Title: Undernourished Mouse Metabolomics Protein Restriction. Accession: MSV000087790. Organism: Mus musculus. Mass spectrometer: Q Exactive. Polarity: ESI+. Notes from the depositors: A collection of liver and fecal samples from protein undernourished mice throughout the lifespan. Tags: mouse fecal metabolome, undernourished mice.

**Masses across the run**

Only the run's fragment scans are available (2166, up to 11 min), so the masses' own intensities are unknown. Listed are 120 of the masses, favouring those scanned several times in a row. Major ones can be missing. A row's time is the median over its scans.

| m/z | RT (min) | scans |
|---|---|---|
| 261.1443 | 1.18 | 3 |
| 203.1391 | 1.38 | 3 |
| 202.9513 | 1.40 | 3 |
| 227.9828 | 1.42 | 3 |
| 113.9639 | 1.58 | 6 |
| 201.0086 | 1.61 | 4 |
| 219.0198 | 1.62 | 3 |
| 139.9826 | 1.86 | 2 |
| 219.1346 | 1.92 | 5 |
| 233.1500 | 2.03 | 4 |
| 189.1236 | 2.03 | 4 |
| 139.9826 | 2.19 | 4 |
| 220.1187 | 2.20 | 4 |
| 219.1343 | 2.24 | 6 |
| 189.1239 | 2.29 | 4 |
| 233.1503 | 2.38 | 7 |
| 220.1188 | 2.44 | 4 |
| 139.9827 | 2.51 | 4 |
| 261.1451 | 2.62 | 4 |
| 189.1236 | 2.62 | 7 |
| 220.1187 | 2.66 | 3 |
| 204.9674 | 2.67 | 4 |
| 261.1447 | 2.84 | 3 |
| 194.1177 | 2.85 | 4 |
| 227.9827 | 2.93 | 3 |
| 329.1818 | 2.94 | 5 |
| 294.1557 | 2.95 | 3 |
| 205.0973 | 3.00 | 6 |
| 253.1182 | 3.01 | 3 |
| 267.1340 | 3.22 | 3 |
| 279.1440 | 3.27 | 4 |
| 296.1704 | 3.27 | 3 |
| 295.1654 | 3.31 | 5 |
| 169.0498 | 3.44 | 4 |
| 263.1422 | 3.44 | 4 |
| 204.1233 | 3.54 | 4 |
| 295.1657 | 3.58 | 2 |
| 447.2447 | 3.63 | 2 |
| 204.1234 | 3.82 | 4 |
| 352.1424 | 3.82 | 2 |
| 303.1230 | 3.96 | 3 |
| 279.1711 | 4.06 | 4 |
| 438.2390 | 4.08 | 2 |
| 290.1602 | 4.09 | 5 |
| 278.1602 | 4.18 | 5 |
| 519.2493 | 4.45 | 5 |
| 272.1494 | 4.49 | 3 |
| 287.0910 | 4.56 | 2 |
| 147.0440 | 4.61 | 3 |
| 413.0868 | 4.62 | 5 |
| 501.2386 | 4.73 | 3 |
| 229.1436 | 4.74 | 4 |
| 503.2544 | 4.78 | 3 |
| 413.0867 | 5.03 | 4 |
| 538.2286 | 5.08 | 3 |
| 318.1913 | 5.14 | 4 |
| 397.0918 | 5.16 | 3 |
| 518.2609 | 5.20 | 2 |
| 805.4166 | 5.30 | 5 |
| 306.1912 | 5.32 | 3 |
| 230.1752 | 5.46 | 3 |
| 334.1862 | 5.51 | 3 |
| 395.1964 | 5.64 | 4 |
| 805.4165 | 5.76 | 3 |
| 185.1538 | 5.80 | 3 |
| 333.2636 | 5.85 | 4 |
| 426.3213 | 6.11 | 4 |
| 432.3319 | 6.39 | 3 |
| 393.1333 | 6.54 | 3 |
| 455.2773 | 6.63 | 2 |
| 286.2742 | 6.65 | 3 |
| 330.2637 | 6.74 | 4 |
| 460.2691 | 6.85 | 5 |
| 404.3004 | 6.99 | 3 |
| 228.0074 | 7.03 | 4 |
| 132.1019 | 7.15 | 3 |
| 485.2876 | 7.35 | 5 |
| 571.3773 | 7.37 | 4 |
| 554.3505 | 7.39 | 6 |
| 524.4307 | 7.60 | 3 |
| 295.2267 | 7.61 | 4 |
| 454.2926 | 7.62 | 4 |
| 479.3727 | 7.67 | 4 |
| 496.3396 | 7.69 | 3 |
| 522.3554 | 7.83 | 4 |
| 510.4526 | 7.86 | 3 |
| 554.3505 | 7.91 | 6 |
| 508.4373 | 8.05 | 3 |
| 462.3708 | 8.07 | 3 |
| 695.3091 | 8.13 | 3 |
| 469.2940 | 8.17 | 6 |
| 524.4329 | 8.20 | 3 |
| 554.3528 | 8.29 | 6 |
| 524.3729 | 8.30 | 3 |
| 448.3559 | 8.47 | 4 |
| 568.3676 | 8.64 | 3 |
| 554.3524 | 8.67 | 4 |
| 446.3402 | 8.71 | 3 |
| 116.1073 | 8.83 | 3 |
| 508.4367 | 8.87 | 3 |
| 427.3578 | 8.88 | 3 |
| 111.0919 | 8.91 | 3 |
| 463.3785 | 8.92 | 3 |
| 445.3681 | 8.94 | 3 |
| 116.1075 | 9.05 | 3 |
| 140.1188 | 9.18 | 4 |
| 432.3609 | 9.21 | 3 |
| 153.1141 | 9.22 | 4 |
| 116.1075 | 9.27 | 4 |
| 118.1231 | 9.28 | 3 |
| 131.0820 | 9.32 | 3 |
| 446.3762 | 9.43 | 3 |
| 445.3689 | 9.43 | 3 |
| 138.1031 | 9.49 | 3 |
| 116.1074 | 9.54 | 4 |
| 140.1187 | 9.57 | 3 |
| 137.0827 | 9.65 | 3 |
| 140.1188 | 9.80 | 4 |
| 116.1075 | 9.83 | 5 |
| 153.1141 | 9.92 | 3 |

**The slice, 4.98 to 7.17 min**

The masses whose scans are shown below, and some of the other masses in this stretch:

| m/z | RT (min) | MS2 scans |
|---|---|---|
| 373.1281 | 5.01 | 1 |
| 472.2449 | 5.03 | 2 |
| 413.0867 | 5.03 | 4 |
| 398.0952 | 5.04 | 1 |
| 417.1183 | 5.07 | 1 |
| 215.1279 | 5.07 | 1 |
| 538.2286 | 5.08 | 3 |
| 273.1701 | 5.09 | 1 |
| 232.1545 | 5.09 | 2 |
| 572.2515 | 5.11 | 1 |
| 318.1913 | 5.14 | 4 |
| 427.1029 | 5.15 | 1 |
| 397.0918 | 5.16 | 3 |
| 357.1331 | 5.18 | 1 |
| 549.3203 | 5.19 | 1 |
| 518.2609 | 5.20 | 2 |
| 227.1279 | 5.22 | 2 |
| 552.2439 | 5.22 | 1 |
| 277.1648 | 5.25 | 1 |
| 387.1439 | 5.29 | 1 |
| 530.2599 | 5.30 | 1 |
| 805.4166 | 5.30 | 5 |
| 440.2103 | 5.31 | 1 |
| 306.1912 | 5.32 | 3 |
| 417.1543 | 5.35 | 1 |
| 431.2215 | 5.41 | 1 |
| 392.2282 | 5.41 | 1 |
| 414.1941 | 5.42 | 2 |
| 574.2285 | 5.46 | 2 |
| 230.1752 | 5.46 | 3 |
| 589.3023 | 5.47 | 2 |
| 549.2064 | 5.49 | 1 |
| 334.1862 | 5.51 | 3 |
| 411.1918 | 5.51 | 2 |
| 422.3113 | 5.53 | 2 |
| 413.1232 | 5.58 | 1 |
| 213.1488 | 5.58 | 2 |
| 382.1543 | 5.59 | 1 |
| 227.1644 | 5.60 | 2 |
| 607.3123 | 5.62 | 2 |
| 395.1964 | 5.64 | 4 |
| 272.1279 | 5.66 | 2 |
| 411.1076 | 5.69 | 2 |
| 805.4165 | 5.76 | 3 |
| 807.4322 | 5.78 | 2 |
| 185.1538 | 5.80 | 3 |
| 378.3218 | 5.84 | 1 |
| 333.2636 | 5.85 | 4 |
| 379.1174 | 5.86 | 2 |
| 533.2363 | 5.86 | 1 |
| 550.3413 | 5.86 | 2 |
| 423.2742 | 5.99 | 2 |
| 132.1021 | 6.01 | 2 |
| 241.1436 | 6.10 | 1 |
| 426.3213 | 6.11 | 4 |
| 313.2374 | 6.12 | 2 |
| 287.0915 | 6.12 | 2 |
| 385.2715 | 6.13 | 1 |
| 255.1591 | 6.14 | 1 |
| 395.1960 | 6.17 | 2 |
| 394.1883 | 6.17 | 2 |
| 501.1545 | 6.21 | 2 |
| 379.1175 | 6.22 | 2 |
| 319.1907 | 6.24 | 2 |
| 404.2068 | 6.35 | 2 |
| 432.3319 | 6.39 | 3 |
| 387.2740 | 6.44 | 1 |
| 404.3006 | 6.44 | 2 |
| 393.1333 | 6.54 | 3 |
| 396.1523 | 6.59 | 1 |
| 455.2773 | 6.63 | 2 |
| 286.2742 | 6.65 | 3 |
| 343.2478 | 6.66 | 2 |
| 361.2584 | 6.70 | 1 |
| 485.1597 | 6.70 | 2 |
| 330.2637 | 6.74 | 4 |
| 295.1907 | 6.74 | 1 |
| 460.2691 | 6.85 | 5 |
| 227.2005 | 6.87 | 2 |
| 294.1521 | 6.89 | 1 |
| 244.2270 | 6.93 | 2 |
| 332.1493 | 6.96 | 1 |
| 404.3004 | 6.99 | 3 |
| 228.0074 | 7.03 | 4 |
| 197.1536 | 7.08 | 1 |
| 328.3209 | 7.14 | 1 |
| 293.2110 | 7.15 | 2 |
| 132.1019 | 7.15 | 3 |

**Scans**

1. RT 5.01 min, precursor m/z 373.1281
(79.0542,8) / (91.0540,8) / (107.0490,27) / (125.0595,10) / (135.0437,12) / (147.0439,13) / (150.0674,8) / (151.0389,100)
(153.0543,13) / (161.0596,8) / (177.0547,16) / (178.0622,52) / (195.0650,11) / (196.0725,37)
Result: Ion formula probably C20H21O7+. Confidence 0.69.
Annotated peaks:
  79.0542 = C6H7+
  91.0540 = C7H7+
  107.0490 = C7H7O+
  125.0595 = C7H9O2+
  135.0437 = C8H7O2+
  147.0439 = C9H7O2+
  151.0389 = C8H7O3+
  153.0543 = C8H9O3+
  161.0596 = C10H9O2+
  177.0547 = C10H9O3+
  178.0622 = C10H10O3+•
  195.0650 = C10H11O4+
  196.0725 = C10H12O4+•

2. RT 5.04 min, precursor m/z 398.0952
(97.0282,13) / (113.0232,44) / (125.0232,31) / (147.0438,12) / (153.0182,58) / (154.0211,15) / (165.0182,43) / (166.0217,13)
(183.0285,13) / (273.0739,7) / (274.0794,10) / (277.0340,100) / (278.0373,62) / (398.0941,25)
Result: Likely formula C21H16O8 ([M+H]+, ion C21H17O8+). The selected precursor is its M+1 isotope peak. Confidence 0.85.

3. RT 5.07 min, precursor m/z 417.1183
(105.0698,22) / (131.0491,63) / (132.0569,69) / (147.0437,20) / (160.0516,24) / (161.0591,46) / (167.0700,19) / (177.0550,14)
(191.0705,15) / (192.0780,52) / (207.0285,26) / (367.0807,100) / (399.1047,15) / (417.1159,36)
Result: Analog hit: Cleomiscosin A | COc1cc(C2Oc3c(OC)cc4ccc(=O)oc4c3OC2CO)ccc1O | [M+H]+ | delta +30.0106 | +CH2O. (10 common, 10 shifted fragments) So [M+H]+ of C21H20O9. Treat the relationship as a lead only.
Annotated peaks:
  105.0698 = C8H9+
  131.0491 = C9H7O+
  132.0569 = C9H8O+•
  147.0437 = C9H7O2+
  160.0516 = C10H8O2+•
  161.0591 = C10H9O2+
  167.0700 = C9H11O3+
  177.0550 = C10H9O3+
  191.0705 = C11H11O3+
  192.0780 = C11H12O3+•
  207.0285 = C10H7O5+
  367.0807 = C20H15O7+
  417.1159 = precursor

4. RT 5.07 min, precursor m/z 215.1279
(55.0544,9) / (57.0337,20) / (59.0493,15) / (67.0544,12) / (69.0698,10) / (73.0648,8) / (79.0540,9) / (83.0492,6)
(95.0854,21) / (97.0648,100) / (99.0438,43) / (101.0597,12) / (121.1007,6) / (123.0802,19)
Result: Likely formula C11H18O4 ([M+H]+, ion C11H19O4+). Confidence 0.93.
Annotated peaks:
  55.0544 = C4H7+
  57.0337 = C3H5O+
  59.0493 = C3H7O+
  67.0544 = C5H7+
  69.0698 = C5H9+
  73.0648 = C4H9O+
  79.0540 = C6H7+
  83.0492 = C5H7O+
  95.0854 = C7H11+
  97.0648 = C6H9O+
  99.0438 = C5H7O2+
  101.0597 = C5H9O2+
  121.1007 = C9H13+
  123.0802 = C8H11O+

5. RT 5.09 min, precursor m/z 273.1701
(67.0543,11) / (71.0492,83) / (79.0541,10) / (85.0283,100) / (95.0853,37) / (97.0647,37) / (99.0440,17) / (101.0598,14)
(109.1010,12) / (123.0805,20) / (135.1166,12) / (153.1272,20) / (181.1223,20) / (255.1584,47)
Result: Likely formula C14H24O5 ([M+H]+, ion C14H25O5+). Confidence 0.74.
Annotated peaks:
  67.0543 = C5H7+
  71.0492 = C4H7O+
  79.0541 = C6H7+
  85.0283 = C4H5O2+
  95.0853 = C7H11+
  97.0647 = C6H9O+
  99.0440 = C5H7O2+
  101.0598 = C5H9O2+
  109.1010 = C8H13+
  123.0805 = C8H11O+
  135.1166 = C10H15+
  153.1272 = C10H17O+
  181.1223 = C11H17O2+
  255.1584 = C14H23O4+

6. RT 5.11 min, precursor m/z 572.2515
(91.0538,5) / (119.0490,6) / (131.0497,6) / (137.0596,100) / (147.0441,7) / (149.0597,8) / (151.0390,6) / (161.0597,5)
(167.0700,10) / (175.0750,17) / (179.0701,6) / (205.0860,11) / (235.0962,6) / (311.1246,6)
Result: Likely formula C30H34O10 ([M+NH4]+, ion C30H38NO10+). Confidence 0.97.
Annotated peaks:
  91.0538 = C7H7+
  119.0490 = C8H7O+
  131.0497 = C9H7O+
  137.0596 = C8H9O2+
  147.0441 = C9H7O2+
  149.0597 = C9H9O2+
  151.0390 = C8H7O3+
  161.0597 = C10H9O2+
  167.0700 = C9H11O3+
  175.0750 = C11H11O2+
  179.0701 = C10H11O3+
  205.0860 = C12H13O3+
  235.0962 = C13H15O4+

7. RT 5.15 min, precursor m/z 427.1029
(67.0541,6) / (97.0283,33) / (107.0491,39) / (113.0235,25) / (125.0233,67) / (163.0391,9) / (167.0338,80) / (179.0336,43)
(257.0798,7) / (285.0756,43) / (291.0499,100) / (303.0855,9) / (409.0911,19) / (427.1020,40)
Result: The ion is C22H19O9+. Confidence 0.99.
Annotated peaks:
  67.0541 = C5H7+
  97.0283 = C5H5O2+
  107.0491 = C7H7O+
  113.0235 = C5H5O3+
  125.0233 = C6H5O3+
  163.0391 = C9H7O3+
  167.0338 = C8H7O4+
  179.0336 = C9H7O4+
  257.0798 = C15H13O4+
  285.0756 = C16H13O5+
  291.0499 = C14H11O7+
  303.0855 = C16H15O6+
  409.0911 = C22H17O8+
  427.1020 = precursor

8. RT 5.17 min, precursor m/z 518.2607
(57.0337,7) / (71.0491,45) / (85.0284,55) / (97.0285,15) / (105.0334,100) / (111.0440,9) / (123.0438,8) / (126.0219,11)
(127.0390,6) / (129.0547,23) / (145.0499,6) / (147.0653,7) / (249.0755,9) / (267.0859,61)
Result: Likely formula C24H36O11 ([M+NH4]+, ion C24H40NO11+). Confidence 0.92.
Annotated peaks:
  57.0337 = C3H5O+
  71.0491 = C4H7O+
  85.0284 = C4H5O2+
  97.0285 = C5H5O2+
  105.0334 = C7H5O+
  111.0440 = C6H7O2+
  123.0438 = C7H7O2+
  127.0390 = C6H7O3+
  129.0547 = C6H9O3+
  145.0499 = C6H9O4+
  147.0653 = C6H11O4+
  249.0755 = C13H13O5+
  267.0859 = C13H15O6+

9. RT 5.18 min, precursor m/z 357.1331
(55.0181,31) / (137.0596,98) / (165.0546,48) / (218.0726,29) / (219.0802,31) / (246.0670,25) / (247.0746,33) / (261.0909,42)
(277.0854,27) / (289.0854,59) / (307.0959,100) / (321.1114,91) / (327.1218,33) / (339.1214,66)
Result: The ion is C20H21O6+. Confidence 1.00.
Annotated peaks:
  55.0181 = C3H3O+
  137.0596 = C8H9O2+
  165.0546 = C9H9O3+
  218.0726 = C16H10O+•
  219.0802 = C16H11O+
  246.0670 = C17H10O2+•
  247.0746 = C17H11O2+
  261.0909 = C18H13O2+
  277.0854 = C18H13O3+
  289.0854 = C19H13O3+
  307.0959 = C19H15O4+
  321.1114 = C20H17O4+
  327.1218 = C19H19O5+
  339.1214 = C20H19O5+

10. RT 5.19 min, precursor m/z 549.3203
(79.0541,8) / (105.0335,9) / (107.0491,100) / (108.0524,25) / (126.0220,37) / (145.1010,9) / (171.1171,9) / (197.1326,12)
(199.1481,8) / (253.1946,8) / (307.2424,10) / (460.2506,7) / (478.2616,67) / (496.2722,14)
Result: Likely formula C26H45NO8S ([M+NH4]+, ion C26H49N2O8S+). Confidence 0.89. Class: Steroids and steroid derivatives.
Annotated peaks:
  79.0541 = C6H7+
  105.0335 = C7H5O+
  107.0491 = C7H7O+
  126.0220 = C2H8NO3S+
  145.1010 = C11H13+
  171.1171 = C13H15+
  197.1326 = C15H17+
  199.1481 = C15H19+
  253.1946 = C19H25+
  460.2506 = C26H38NO4S+
  478.2616 = C26H40NO5S+
  496.2722 = C26H42NO6S+

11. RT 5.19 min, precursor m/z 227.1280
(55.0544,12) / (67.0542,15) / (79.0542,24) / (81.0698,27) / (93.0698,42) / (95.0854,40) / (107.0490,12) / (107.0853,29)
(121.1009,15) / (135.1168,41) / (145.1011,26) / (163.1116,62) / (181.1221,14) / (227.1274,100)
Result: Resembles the [M+H]+ spectrum of Dihydroactinidiolide (CC1(C)CCCC2(C)OC(=O)C=C12, m/z 181.1223); the precursor differs by +CH2O2. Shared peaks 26, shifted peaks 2. Formula C12H18O4, [M+H]+. Treat the relationship as a lead only.
Annotated peaks:
  55.0544 = C4H7+
  67.0542 = C5H7+
  79.0542 = C6H7+
  81.0698 = C6H9+
  93.0698 = C7H9+
  95.0854 = C7H11+
  107.0490 = C7H7O+
  107.0853 = C8H11+
  121.1009 = C9H13+
  135.1168 = C10H15+
  145.1011 = C11H13+
  163.1116 = C11H15O+
  181.1221 = C11H17O2+
  227.1274 = precursor

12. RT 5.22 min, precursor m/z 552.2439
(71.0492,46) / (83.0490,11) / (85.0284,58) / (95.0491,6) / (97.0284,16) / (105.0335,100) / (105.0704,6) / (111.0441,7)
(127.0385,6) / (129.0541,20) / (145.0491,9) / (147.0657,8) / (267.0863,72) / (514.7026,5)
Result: Likely formula C27H34O11 ([M+NH4]+, ion C27H38NO11+). Confidence 0.99. Class: Organooxygen compounds.
Annotated peaks:
  71.0492 = C4H7O+
  83.0490 = C5H7O+
  85.0284 = C4H5O2+
  95.0491 = C6H7O+
  97.0284 = C5H5O2+
  105.0335 = C7H5O+
  105.0704 = C8H9+
  111.0441 = C6H7O2+
  127.0385 = C6H7O3+
  129.0541 = C6H9O3+
  145.0491 = C6H9O4+
  147.0657 = C6H11O4+
  267.0863 = C13H15O6+

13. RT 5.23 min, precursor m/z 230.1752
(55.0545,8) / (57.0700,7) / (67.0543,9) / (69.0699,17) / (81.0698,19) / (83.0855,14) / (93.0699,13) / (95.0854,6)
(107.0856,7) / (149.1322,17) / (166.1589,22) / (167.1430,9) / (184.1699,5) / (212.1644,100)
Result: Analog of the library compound (CCCC(C)CC(CN)CC(=O)O); mass difference +42.0106, +C2H2O. 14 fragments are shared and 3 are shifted. So [M+H]+ of C12H23NO3. Treat the relationship as a lead only.
Annotated peaks:
  55.0545 = C4H7+
  57.0700 = C4H9+
  67.0543 = C5H7+
  69.0699 = C5H9+
  81.0698 = C6H9+
  83.0855 = C6H11+
  93.0699 = C7H9+
  95.0854 = C7H11+
  107.0856 = C8H11+
  167.1430 = C11H19O+
  212.1644 = C12H22NO2+

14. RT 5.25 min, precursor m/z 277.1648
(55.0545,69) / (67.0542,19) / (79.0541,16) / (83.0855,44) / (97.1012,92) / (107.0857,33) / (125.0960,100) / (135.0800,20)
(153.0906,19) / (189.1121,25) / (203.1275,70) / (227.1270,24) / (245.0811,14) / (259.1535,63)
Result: Likely formula C13H24O6 ([M+H]+, ion C13H25O6+). Confidence 1.00.
Possible structures for C13H24O6 [M+H]+ (probability):
  9-O-(2,3-dihydroxypropyl) 1-O-methyl nonanedioate, COC(=O)CCCCCCCC(=O)OCC(O)CO (in silico) 14%
  something else 86%
Annotated peaks:
  55.0545 = C4H7+
  67.0542 = C5H7+
  79.0541 = C6H7+
  83.0855 = C6H11+
  97.1012 = C7H13+
  107.0857 = C8H11+
  125.0960 = C8H13O+
  135.0800 = C9H11O+
  189.1121 = C9H17O4+
  203.1275 = C10H19O4+
  227.1270 = C12H19O4+
  259.1535 = C13H23O5+

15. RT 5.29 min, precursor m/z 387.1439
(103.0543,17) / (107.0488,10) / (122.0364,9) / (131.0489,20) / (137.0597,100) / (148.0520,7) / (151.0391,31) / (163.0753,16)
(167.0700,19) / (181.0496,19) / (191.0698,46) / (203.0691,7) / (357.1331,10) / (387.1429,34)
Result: The ion is C21H23O7+. Confidence 1.00.
Annotated peaks:
  103.0543 = C8H7+
  107.0488 = C7H7O+
  131.0489 = C9H7O+
  137.0597 = C8H9O2+
  151.0391 = C8H7O3+
  163.0753 = C10H11O2+
  167.0700 = C9H11O3+
  181.0496 = C9H9O4+
  191.0698 = C11H11O3+
  357.1331 = C20H21O6+
  387.1429 = precursor

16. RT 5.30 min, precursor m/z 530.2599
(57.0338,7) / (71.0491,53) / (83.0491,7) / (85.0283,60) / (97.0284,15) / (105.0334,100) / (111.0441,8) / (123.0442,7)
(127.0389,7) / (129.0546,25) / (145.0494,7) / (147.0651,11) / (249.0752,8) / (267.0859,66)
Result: Likely formula C25H36O11 ([M+NH4]+, ion C25H40NO11+). Confidence 0.99.
Annotated peaks:
  57.0338 = C3H5O+
  71.0491 = C4H7O+
  83.0491 = C5H7O+
  85.0283 = C4H5O2+
  97.0284 = C5H5O2+
  105.0334 = C7H5O+
  111.0441 = C6H7O2+
  123.0442 = C7H7O2+
  127.0389 = C6H7O3+
  129.0546 = C6H9O3+
  145.0494 = C6H9O4+
  147.0651 = C6H11O4+
  249.0752 = C13H13O5+
  267.0859 = C13H15O6+

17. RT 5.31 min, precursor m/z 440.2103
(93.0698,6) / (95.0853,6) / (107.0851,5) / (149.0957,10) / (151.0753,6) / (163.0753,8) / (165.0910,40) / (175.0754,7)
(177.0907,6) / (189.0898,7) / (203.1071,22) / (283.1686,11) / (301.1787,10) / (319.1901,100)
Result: Formula candidates: C22H34NO6S+, score 0.59. Assuming C22H34NO6S+: assigned ions: 319.1901 C19H27O4+, 301.1787 C19H25O3+, 283.1686 C19H23O2+, 203.1071 C13H15O2+, 177.0907 C11H13O2+, 175.0754 C11H11O2+, 165.0910 C10H13O2+, 163.0753 C10H11O2+, 151.0753 C9H11O2+, 149.0957 C10H13O+, 107.0851 C8H11+, 95.0853 C7H11+, 93.0698 C7H9+.

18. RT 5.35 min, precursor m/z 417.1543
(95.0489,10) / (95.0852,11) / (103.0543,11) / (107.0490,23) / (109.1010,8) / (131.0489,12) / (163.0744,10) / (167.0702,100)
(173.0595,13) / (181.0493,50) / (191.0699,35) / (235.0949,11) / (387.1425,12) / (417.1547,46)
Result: The ion is C22H25O8+. Confidence 0.98. Class: Furanoid lignans.
Annotated peaks:
  95.0489 = C6H7O+
  95.0852 = C7H11+
  103.0543 = C8H7+
  107.0490 = C7H7O+
  109.1010 = C8H13+
  131.0489 = C9H7O+
  163.0744 = C10H11O2+
  167.0702 = C9H11O3+
  173.0595 = C11H9O2+
  181.0493 = C9H9O4+
  191.0699 = C11H11O3+
  387.1425 = C21H23O7+
  417.1547 = precursor

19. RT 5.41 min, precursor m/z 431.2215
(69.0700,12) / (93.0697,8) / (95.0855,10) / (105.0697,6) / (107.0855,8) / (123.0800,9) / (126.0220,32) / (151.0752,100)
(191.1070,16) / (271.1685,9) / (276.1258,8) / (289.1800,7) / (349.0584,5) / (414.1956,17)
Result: Likely formula C20H31NO6S ([M+NH4]+, ion C20H35N2O6S+). Confidence 0.95.
Possible structures for C20H31NO6S [M+NH4]+ (probability):
  Cc1c(O)cc2c(c1C)OC(C)(CCCC(C)C(=O)NCCS(=O)(=O)O)CC2 (in silico) 13%
  something else 87%
Annotated peaks:
  69.0700 = C5H9+
  93.0697 = C7H9+
  95.0855 = C7H11+
  105.0697 = C8H9+
  107.0855 = C8H11+
  123.0800 = C8H11O+
  126.0220 = C2H8NO3S+
  151.0752 = C9H11O2+
  191.1070 = C12H15O2+
  271.1685 = C18H23O2+
  276.1258 = C12H22NO4S+
  289.1800 = C18H25O3+
  414.1956 = C20H32NO6S+

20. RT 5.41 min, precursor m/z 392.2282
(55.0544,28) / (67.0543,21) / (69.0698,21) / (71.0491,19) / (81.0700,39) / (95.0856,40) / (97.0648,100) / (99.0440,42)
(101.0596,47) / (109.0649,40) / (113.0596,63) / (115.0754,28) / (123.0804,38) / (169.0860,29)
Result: Likely formula C18H30O8 ([M+NH4]+, ion C18H34NO8+). Confidence 0.96.
Possible structures for C18H30O8 [M+NH4]+ (probability):
  CC(OCC1CO1)C(OCC1CO1)C(OCC1CO1)C(C)OCC1CO1 7%
  C(OCC(COCC1CO1)C(COCC1CO1)COCC1CO1)C1CO1 4%
  something else 89%
Annotated peaks:
  55.0544 = C4H7+
  67.0543 = C5H7+
  69.0698 = C5H9+
  71.0491 = C4H7O+
  81.0700 = C6H9+
  95.0856 = C7H11+
  97.0648 = C6H9O+
  99.0440 = C5H7O2+
  101.0596 = C5H9O2+
  109.0649 = C7H9O+
  113.0596 = C6H9O2+
  115.0754 = C6H11O2+
  123.0804 = C8H11O+
  169.0860 = C9H13O3+

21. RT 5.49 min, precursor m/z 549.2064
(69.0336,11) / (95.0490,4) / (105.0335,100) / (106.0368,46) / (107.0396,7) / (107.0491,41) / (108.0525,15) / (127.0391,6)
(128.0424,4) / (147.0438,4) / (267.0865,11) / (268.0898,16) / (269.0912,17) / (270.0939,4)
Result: Small ions: 127.0391 C6H7O3+, 107.0491 C7H7O+, 69.0336 C4H5O+.

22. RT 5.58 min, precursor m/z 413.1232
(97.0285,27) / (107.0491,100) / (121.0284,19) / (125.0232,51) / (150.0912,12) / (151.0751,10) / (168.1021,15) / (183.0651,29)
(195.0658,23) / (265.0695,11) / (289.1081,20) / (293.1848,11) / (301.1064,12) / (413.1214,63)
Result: Likely formula C22H20O8 ([M+H]+, ion C22H21O8+). Confidence 0.91.
Annotated peaks:
  97.0285 = C5H5O2+
  107.0491 = C7H7O+
  121.0284 = C7H5O2+
  125.0232 = C6H5O3+
  151.0751 = C9H11O2+
  183.0651 = C9H11O4+
  195.0658 = C10H11O4+
  265.0695 = C13H13O6+
  289.1081 = C16H17O5+
  301.1064 = C17H17O5+
  413.1214 = precursor

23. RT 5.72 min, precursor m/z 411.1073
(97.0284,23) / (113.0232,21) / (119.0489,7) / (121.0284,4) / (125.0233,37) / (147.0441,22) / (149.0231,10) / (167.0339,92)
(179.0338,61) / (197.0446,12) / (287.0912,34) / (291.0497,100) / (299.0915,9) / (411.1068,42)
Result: Likely formula C22H18O8 ([M+H]+, ion C22H19O8+). Confidence 0.96.
Annotated peaks:
  97.0284 = C5H5O2+
  113.0232 = C5H5O3+
  119.0489 = C8H7O+
  121.0284 = C7H5O2+
  125.0233 = C6H5O3+
  147.0441 = C9H7O2+
  149.0231 = C8H5O3+
  167.0339 = C8H7O4+
  179.0338 = C9H7O4+
  197.0446 = C9H9O5+
  287.0912 = C16H15O5+
  291.0497 = C14H11O7+
  299.0915 = C17H15O5+
  411.1068 = precursor

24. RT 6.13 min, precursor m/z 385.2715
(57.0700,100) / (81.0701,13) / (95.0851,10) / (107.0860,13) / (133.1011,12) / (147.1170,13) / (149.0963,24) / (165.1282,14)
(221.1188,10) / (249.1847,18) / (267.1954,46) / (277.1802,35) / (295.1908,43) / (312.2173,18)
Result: Small ions: 149.0963 C10H13O+, 147.1170 C11H15+, 133.1011 C10H13+, 107.0860 C8H11+, 95.0851 C7H11+, 81.0701 C6H9+, 57.0700 C4H9+.

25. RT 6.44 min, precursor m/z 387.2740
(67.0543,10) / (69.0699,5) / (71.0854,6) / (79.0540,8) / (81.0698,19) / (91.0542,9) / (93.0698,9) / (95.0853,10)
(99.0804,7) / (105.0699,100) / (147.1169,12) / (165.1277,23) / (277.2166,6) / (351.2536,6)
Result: Likely formula C21H38O6 ([M+H]+, ion C21H39O6+). Confidence 0.75.
Annotated peaks:
  67.0543 = C5H7+
  69.0699 = C5H9+
  71.0854 = C5H11+
  79.0540 = C6H7+
  81.0698 = C6H9+
  91.0542 = C7H7+
  93.0698 = C7H9+
  95.0853 = C7H11+
  99.0804 = C6H11O+
  105.0699 = C8H9+
  147.1169 = C11H15+
  165.1277 = C11H17O+
  277.2166 = C18H29O2+
  351.2536 = C21H35O4+

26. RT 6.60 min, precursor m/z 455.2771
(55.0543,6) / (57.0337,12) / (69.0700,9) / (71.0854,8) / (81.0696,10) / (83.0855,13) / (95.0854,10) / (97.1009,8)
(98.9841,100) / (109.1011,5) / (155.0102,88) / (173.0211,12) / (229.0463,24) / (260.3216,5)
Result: A weak lead: LPG O-15:1, C21H43O8P, [M+H]+. Confidence 0.50.
Annotated peaks:
  55.0543 = C4H7+
  57.0337 = C3H5O+
  69.0700 = C5H9+
  71.0854 = C5H11+
  81.0696 = C6H9+
  83.0855 = C6H11+
  95.0854 = C7H11+
  97.1009 = C7H13+
  98.9841 = H4O4P+
  109.1011 = C8H13+
  155.0102 = C3H8O5P+
  173.0211 = C3H10O6P+
  229.0463 = C6H14O7P+

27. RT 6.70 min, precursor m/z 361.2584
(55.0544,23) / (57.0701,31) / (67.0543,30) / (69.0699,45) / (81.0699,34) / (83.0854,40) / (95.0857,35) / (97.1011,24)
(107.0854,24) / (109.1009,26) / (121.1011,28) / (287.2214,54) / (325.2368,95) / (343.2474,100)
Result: A weak lead: MG 16:1;O2, C19H36O6, [M+H]+. Confidence 0.59.
Annotated peaks:
  55.0544 = C4H7+
  57.0701 = C4H9+
  67.0543 = C5H7+
  69.0699 = C5H9+
  81.0699 = C6H9+
  83.0854 = C6H11+
  95.0857 = C7H11+
  97.1011 = C7H13+
  107.0854 = C8H11+
  109.1009 = C8H13+
  121.1011 = C9H13+
  287.2214 = C16H31O4+
  325.2368 = C19H33O4+
  343.2474 = C19H35O5+

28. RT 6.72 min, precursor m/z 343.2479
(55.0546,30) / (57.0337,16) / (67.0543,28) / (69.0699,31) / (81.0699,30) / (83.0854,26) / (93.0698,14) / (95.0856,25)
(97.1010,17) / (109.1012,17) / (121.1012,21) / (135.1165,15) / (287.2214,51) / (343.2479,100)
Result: Appears at about the same time as scan 27, and the two masses fit one molecule, C19H36O6, as [M+H]+ there and [M+H-H2O]+ here. That would make the ion C19H35O5+.
Annotated peaks:
  55.0546 = C4H7+
  57.0337 = C3H5O+
  67.0543 = C5H7+
  69.0699 = C5H9+
  81.0699 = C6H9+
  83.0854 = C6H11+
  93.0698 = C7H9+
  95.0856 = C7H11+
  97.1010 = C7H13+
  109.1012 = C8H13+
  121.1012 = C9H13+
  135.1165 = C10H15+
  287.2214 = C16H31O4+
  343.2479 = precursor

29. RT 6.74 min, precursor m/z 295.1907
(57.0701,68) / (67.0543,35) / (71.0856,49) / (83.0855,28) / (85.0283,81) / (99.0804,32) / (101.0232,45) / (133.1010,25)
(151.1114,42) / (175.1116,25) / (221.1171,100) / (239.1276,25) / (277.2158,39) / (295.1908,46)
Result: Likely formula C17H26O4 ([M+H]+, ion C17H27O4+). Confidence 0.81.
Annotated peaks:
  57.0701 = C4H9+
  67.0543 = C5H7+
  71.0856 = C5H11+
  83.0855 = C6H11+
  85.0283 = C4H5O2+
  99.0804 = C6H11O+
  101.0232 = C4H5O3+
  133.1010 = C10H13+
  151.1114 = C10H15O+
  175.1116 = C12H15O+
  221.1171 = C13H17O3+
  239.1276 = C13H19O4+
  295.1908 = precursor

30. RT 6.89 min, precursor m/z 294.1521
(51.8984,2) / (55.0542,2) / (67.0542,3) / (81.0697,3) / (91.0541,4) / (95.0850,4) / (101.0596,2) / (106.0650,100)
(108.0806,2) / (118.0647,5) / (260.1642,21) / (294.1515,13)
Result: Likely formula C16H23NO2S ([M+H]+, ion C16H24NO2S+). Confidence 0.91.
Annotated peaks:
  106.0650 = C7H8N+
  118.0647 = C8H8N+
  260.1642 = C16H22NO2+
  294.1515 = precursor

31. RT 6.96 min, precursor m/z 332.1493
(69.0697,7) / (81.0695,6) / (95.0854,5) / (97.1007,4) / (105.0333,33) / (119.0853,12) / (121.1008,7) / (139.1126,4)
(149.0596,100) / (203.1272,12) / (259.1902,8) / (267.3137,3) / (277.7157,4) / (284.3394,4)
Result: Likely Diethylene glycol dibenzoate, O=C(OCCOCCOC(=O)c1ccccc1)c1ccccc1 (C18H18O5, [M+NH4]+). Confidence 0.85. Class: Benzene and substituted derivatives.
Possible structures for C18H18O5 [M+NH4]+ (probability):
  Diethylene glycol dibenzoate, O=C(OCCOCCOC(=O)c1ccccc1)c1ccccc1 85%
  1-(1-benzoyloxyethoxy)ethyl benzoate, CC(OC(=O)c1ccccc1)OC(C)OC(=O)c1ccccc1 4%
  something else 11%
Annotated peaks:
  69.0697 = C5H9+
  81.0695 = C6H9+
  95.0854 = C7H11+
  105.0333 = C7H5O+ benzoyl
  119.0853 = C9H11+
  121.1008 = C9H13+
  139.1126 = C9H15O+
  149.0596 = C9H9O2+ (piece *CCOC(=O)c1ccccc1)

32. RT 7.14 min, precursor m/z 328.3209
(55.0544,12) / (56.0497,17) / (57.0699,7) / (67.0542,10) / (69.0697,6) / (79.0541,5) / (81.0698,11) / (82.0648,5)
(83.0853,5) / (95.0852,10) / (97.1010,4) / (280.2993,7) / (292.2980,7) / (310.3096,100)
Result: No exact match. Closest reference: SPB 17:1;O2 ([M+H]+ 286.2741), shifted by +42.0470 (+C3H6). 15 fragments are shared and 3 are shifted. So [M+H]+ of C20H41NO2. Most simply C3H6 more (longer chain), position undetermined. Treat the relationship as a lead only.
Annotated peaks:
  55.0544 = C4H7+
  56.0497 = C3H6N+
  57.0699 = C4H9+
  67.0542 = C5H7+
  69.0697 = C5H9+
  79.0541 = C6H7+
  81.0698 = C6H9+
  82.0648 = C5H8N+
  83.0853 = C6H11+
  95.0852 = C7H11+
  97.1010 = C7H13+
  280.2993 = C19H38N+
  310.3096 = C20H40NO+

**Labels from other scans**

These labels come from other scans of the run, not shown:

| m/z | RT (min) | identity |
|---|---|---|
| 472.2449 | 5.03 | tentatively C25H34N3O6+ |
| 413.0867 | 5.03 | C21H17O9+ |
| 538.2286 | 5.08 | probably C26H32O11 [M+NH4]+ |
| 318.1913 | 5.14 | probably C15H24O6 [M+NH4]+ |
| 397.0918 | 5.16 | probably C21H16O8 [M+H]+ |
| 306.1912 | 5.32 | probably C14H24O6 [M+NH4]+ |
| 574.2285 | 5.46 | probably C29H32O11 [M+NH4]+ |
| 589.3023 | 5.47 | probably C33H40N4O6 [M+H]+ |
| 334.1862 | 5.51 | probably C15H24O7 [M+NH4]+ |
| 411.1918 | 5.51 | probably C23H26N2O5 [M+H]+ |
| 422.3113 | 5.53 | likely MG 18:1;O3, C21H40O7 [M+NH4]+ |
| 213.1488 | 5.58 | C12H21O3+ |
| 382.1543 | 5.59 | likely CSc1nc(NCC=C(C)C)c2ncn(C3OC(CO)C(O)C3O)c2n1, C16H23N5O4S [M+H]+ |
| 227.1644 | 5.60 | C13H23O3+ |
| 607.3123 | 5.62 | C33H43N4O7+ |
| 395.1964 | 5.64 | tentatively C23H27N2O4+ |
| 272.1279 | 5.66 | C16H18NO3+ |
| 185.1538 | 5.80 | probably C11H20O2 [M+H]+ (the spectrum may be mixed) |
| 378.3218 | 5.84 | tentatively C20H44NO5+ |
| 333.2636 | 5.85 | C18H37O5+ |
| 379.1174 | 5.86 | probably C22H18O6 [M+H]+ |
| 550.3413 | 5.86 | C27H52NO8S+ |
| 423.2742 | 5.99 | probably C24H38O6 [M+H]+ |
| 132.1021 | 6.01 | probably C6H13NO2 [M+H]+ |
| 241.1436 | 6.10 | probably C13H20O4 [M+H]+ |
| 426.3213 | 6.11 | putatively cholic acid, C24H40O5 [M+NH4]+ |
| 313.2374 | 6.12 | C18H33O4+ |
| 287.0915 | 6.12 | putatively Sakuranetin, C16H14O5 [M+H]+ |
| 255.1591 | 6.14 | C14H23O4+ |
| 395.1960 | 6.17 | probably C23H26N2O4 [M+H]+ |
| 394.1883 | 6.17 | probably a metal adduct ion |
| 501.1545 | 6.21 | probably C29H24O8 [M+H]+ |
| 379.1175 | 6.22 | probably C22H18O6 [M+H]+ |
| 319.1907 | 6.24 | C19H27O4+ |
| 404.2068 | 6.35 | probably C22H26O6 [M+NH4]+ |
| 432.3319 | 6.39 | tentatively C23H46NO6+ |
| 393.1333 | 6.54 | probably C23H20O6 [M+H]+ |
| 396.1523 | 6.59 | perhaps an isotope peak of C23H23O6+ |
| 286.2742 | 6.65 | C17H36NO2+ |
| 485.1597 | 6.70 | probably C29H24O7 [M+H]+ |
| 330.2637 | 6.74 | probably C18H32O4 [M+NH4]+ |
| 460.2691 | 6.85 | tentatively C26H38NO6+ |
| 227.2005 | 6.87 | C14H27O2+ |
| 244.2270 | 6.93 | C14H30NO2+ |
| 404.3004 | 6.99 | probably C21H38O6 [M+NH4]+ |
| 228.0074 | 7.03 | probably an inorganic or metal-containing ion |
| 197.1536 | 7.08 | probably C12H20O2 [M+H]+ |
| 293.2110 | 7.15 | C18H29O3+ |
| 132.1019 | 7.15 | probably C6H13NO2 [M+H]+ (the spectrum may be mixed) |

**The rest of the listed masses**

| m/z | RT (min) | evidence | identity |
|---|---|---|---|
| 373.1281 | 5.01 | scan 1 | tentatively C20H21O7+ |
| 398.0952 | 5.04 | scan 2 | perhaps an isotope peak of C21H17O8+ |
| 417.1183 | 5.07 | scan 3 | probably C21H20O9 [M+H]+ |
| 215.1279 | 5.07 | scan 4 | probably C11H18O4 [M+H]+ |
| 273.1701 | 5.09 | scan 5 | probably C14H24O5 [M+H]+ |
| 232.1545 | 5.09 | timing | probably [M+NH4]+ of the molecule that gives 215.1279 (C11H18O4) |
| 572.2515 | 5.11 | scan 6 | probably C30H34O10 [M+NH4]+ |
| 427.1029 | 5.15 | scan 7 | C22H19O9+ |
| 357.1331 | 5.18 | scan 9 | C20H21O6+ |
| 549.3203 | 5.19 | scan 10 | probably C26H45NO8S [M+NH4]+ |
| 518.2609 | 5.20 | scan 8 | probably C24H36O11 [M+NH4]+ |
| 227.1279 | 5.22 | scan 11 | probably C12H18O4 [M+H]+ |
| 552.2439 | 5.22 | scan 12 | probably C27H34O11 [M+NH4]+ |
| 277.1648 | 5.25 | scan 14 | probably C13H24O6 [M+H]+ |
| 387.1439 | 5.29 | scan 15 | C21H23O7+ |
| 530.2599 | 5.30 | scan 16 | probably C25H36O11 [M+NH4]+ |
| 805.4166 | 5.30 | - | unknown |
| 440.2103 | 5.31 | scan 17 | unknown |
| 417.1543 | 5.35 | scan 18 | C22H25O8+ |
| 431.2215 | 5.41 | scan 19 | probably C20H31NO6S [M+NH4]+ |
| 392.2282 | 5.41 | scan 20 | probably C18H30O8 [M+NH4]+ |
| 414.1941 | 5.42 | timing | probably [M+H]+ of the molecule that gives 431.2215 (C20H31NO6S) |
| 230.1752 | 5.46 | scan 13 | probably C12H23NO3 [M+H]+ |
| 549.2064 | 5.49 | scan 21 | unknown |
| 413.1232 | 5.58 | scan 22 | probably C22H20O8 [M+H]+ |
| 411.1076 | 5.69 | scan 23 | probably C22H18O8 [M+H]+ |
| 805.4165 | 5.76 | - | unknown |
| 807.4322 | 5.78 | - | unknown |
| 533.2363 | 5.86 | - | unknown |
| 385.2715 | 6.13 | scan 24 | unknown |
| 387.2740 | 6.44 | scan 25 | probably C21H38O6 [M+H]+ |
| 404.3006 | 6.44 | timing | probably [M+NH4]+ of the molecule that gives 387.2740 (C21H38O6) |
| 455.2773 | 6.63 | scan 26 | tentatively LPG O-15:1, C21H43O8P [M+H]+ |
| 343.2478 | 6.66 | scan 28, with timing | probably [M+H-H2O]+ of the molecule that gives 361.2584 (tentatively MG 16:1;O2) |
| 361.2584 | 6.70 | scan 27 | tentatively MG 16:1;O2, C19H36O6 [M+H]+ |
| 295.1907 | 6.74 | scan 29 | probably C17H26O4 [M+H]+ |
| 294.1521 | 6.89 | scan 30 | probably C16H23NO2S [M+H]+ |
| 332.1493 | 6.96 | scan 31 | likely Diethylene glycol dibenzoate, C18H18O5 [M+NH4]+, usually a lab contaminant |
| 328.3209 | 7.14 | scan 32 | probably C20H41NO2 [M+H]+ |

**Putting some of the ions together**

- At 5.07 min, 2 masses probably come from one molecule, C11H18O4: 215.1279 [M+H]+ and 232.1545 [M+NH4]+.
- At 5.41 min, 2 masses probably come from one molecule, C20H31NO6S: 431.2215 [M+NH4]+ and 414.1941 [M+H]+.
- At 6.44 min, 2 masses probably come from one molecule, C21H38O6: 387.2740 [M+H]+ and 404.3006 [M+NH4]+.
- At 6.70 min, 2 masses probably come from one molecule, tentatively MG 16:1;O2 (C19H36O6): 361.2584 [M+H]+ and 343.2478 [M+H-H2O]+.